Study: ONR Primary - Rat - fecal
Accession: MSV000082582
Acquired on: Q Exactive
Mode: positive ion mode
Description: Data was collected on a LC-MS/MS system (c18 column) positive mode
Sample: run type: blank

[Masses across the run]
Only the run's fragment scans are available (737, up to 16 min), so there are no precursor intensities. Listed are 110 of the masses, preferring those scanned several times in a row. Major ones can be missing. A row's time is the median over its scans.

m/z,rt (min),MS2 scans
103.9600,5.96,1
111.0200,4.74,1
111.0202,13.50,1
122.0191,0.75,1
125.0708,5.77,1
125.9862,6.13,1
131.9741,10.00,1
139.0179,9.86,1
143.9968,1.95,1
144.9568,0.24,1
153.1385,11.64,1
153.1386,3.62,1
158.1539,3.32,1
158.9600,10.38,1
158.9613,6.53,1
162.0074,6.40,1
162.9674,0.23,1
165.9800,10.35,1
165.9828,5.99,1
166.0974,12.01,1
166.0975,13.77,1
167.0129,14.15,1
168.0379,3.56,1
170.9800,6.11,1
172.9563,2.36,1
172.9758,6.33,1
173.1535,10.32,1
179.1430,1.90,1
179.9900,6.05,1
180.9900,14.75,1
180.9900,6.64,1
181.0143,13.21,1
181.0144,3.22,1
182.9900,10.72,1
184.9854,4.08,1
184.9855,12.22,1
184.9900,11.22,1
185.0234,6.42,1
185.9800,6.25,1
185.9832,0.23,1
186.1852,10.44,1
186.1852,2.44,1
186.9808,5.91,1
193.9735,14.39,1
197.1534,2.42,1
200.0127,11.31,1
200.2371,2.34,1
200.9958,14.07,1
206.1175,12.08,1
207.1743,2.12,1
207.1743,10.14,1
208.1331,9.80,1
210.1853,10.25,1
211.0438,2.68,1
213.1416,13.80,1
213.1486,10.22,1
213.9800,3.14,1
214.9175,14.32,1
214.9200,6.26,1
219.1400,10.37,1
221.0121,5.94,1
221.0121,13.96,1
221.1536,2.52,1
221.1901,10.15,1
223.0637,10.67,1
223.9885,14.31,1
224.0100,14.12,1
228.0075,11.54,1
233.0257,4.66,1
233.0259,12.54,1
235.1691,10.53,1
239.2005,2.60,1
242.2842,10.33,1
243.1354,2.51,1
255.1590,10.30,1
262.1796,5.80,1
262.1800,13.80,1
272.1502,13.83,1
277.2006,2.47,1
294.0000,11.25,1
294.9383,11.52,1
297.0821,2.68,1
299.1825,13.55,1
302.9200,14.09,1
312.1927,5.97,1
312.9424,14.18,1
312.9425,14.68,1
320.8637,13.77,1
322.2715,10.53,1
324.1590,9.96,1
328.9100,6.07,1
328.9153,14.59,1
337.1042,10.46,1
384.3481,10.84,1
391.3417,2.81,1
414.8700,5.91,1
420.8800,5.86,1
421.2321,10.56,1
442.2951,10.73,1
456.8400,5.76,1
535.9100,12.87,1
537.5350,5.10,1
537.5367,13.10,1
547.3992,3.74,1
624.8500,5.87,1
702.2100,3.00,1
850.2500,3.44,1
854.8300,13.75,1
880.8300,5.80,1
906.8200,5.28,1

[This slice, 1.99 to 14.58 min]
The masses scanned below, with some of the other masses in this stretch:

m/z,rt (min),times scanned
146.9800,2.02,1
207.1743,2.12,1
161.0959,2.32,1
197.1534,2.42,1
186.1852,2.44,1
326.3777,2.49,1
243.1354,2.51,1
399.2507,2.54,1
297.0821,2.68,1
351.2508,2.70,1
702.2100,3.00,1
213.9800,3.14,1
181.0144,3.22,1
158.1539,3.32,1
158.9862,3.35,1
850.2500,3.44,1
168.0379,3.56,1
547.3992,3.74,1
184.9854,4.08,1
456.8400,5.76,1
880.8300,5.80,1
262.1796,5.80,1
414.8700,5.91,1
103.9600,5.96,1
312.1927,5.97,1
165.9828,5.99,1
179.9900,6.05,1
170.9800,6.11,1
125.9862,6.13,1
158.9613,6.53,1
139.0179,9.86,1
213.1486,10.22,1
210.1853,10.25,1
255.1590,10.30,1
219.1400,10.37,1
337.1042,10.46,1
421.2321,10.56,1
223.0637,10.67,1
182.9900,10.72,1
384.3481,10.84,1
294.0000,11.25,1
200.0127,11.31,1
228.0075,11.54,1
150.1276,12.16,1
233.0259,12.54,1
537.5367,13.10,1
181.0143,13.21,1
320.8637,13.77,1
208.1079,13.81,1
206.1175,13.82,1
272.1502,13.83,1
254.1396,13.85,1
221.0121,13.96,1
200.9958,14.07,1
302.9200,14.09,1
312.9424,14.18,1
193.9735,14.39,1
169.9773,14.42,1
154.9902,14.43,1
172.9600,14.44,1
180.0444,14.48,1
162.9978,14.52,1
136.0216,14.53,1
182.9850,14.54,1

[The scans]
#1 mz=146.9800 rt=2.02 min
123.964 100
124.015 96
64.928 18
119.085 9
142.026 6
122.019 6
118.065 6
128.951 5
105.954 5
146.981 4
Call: No annotation.

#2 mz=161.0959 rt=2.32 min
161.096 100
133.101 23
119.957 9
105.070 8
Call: C11H13O+; most likely C11H12O as [M+H]+. No structure assigned.
Assigned peaks:
  105.070: C8H9+ (C3H4O lost)
  133.101: C10H13+ (CO lost)
  161.096: precursor

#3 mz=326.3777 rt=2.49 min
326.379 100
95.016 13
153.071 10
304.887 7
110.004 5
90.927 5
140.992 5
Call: Tentative composition C22H48N+.

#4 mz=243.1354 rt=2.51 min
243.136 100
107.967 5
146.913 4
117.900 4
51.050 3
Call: Ion formula C14H20NaO2+; adduct and structure open. This ion alone may not settle the call.

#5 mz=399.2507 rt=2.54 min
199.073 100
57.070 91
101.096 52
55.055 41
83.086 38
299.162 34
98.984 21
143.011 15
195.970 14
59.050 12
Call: [M+H]+ of C18H39O7P; best candidate, uncertain: Tri(butoxyethyl)phosphate, CCCCOCCOP(=O)(OCCOCCCC)OCCOCCCC.
Assigned peaks:
  55.055: C4H7+
  57.070: C4H9+
  59.050: C3H7O+
  83.086: C6H11+
  98.984: H4O4P+
  101.096: C6H13O+
  143.011: C2H8O5P+
  199.073: C6H16O5P+
  299.162: C12H28O6P+
Structure candidates for C18H39O7P [M+H]+, most likely first:
  Tri(butoxyethyl)phosphate, CCCCOCCOP(=O)(OCCOCCCC)OCCOCCCC 55%
  not listed 45%

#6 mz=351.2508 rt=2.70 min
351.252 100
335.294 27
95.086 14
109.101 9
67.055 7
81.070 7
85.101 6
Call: Tentative composition C21H35O4+. A better scan would help confirm this.
Assigned peaks:
  67.055: C5H7+
  81.070: C6H9+
  85.101: C6H13+
  95.086: C7H11+
  109.101: C8H13+
  351.252: precursor

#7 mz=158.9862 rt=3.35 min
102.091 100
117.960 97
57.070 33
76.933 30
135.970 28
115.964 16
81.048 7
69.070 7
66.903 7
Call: Likely inorganic or metal-containing ion.

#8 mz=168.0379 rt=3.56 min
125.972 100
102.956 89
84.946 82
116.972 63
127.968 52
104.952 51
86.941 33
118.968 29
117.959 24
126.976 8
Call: Likely inorganic or metal-containing ion.

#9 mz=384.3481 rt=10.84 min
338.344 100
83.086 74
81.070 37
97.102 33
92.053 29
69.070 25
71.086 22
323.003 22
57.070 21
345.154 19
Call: C23H46NO3+; most likely C23H45NO3 as [M+H]+. No structure assigned.
Assigned peaks:
  57.070: C4H9+
  69.070: C5H9+
  71.086: C5H11+
  81.070: C6H9+
  83.086: C6H11+
  97.102: C7H13+
  338.344: C22H44NO+ (CH2O2 lost)

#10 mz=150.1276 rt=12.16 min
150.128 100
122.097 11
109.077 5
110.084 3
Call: Ion formula C10H16N+; adduct and structure open.
Assigned peaks:
  122.097: C8H12N+ (C2H4 lost)
  150.128: precursor

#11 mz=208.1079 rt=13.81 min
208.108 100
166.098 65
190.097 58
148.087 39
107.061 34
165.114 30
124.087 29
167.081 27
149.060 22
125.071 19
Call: Ion formula C10H14N3O2+; adduct and structure open.
Assigned peaks:
  107.061: C6H7N2+
  124.087: C6H10N3+ (C4H4O2 lost)
  125.071: C6H9N2O+ (C4H5NO lost)
  148.087: C8H10N3+ (C2H4O2 lost)
  149.060: C9H9O2+ (CH5N3 lost)
  166.098: C8H12N3O+ (C2H2O lost)
  167.081: C8H11N2O2+ (C2H3N lost)
  190.097: C10H12N3O+ (H2O lost)
  208.108: precursor

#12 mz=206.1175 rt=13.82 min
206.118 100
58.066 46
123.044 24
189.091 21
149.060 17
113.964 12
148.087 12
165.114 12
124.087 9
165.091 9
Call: Ion formula C12H16NO2+; adduct and structure open.
Assigned peaks:
  58.066: C3H8N+
  123.044: C7H7O2+ (C5H9N lost)
  149.060: C9H9O2+ (C3H7N lost)
  165.091: C10H13O2+ (C2H3N lost)
  189.091: C12H13O2+ (NH3 lost)
  206.118: precursor

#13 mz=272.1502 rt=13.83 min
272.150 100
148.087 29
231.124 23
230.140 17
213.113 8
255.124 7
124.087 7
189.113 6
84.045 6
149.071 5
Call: Ion formula C14H18N5O+; adduct and structure open. This ion alone may not settle the call.
Assigned peaks:
  84.045: C4H6NO+
  124.087: C6H10N3+
  148.087: C8H10N3+
  149.071: C8H9N2O+
  189.113: C10H13N4+ (C4H5NO lost)
  213.113: C12H13N4+ (C2H5NO lost)
  230.140: C12H16N5+ (C2H2O lost)
  231.124: C12H15N4O+ (C2H3N lost)
  255.124: C14H15N4O+ (NH3 lost)
  272.150: precursor

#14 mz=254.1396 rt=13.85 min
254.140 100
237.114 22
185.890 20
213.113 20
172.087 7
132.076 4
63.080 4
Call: Ion formula C14H16N5+; adduct and structure open.
Assigned peaks:
  172.087: C10H10N3+ (C4H6N2 lost)
  213.113: C12H13N4+ (C2H3N lost)
  237.114: C14H13N4+ (NH3 lost)
  254.140: precursor

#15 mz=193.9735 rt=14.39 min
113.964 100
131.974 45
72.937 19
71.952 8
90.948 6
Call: Likely inorganic or metal-containing ion.

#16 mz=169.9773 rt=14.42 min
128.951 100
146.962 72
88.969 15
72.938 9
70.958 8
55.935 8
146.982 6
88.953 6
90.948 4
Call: Likely inorganic or metal-containing ion.

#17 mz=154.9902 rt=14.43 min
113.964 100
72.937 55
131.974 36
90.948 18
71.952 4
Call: Likely inorganic or metal-containing ion.

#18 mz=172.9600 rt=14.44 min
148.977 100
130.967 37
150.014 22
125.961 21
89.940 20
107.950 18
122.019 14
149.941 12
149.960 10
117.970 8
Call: Likely inorganic or metal-containing ion.

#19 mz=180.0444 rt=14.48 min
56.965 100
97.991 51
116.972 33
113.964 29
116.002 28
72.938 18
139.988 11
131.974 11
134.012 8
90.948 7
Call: Likely calcium adduct ion: CaC6H10N3O+.

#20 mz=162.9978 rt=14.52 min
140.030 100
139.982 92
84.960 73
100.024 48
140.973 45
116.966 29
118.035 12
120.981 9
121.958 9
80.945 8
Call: Likely inorganic or metal-containing ion.

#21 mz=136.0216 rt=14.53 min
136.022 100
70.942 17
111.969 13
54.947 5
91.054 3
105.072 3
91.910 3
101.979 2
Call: Likely inorganic or metal-containing ion. A better scan would help confirm this.

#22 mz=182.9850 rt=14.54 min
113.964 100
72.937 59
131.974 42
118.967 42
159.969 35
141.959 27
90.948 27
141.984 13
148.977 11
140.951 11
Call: Likely inorganic or metal-containing ion.

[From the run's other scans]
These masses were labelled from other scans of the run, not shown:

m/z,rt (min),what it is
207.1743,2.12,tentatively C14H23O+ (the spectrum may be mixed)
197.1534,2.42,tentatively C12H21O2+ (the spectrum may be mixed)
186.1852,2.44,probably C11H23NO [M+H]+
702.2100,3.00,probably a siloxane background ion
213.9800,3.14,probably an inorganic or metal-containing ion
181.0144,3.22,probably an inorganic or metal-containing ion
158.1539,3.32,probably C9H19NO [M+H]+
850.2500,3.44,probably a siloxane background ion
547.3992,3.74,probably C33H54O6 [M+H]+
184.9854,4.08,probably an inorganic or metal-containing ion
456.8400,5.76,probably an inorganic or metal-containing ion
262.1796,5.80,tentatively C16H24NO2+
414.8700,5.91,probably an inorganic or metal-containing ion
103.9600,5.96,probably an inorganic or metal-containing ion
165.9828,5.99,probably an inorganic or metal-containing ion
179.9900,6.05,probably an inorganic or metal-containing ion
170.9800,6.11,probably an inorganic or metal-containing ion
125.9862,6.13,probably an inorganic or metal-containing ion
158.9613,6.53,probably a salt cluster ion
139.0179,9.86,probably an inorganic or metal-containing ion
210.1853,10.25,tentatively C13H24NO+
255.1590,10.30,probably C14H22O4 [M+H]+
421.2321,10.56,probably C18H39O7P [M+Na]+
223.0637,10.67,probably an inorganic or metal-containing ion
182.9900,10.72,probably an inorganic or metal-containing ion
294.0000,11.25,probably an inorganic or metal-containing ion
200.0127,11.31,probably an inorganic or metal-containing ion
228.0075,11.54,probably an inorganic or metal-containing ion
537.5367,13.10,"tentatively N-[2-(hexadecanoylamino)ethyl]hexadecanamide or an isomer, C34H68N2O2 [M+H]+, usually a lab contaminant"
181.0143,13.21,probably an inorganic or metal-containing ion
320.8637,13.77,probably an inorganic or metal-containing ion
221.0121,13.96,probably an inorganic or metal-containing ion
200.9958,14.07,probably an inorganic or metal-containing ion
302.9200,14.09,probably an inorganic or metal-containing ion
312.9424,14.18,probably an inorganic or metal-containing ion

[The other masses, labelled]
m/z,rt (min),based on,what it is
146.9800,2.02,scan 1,not assigned
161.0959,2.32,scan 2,probably C11H12O [M+H]+
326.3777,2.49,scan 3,tentatively C22H48N+
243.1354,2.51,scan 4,probably C14H20NaO2+
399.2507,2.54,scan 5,"tentatively Tri(butoxyethyl)phosphate, C18H39O7P [M+H]+, usually a lab contaminant"
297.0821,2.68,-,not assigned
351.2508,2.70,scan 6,tentatively C21H35O4+
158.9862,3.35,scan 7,probably an inorganic or metal-containing ion
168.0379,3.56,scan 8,probably an inorganic or metal-containing ion
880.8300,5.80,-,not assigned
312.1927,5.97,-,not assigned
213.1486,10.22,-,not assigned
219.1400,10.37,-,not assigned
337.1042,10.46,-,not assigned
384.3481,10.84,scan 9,probably C23H45NO3 [M+H]+
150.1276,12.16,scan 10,C10H16N+
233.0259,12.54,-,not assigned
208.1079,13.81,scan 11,C10H14N3O2+
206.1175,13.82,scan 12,C12H16NO2+
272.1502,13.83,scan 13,probably C14H18N5O+
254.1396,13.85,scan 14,C14H16N5+
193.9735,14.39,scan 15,probably an inorganic or metal-containing ion
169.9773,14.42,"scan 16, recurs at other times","probably an inorganic or metal-containing ion (perhaps background, or a peak's tail)"
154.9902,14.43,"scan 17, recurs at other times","probably an inorganic or metal-containing ion (perhaps background, or a peak's tail)"
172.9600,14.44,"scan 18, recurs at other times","probably an inorganic or metal-containing ion (perhaps background, or a peak's tail)"
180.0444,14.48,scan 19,probably a calcium adduct ion
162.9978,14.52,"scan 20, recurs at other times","probably an inorganic or metal-containing ion (perhaps background, or a peak's tail)"
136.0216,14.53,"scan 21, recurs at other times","probably an inorganic or metal-containing ion (perhaps background, or a peak's tail)"
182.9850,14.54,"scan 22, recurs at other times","probably an inorganic or metal-containing ion (perhaps background, or a peak's tail)"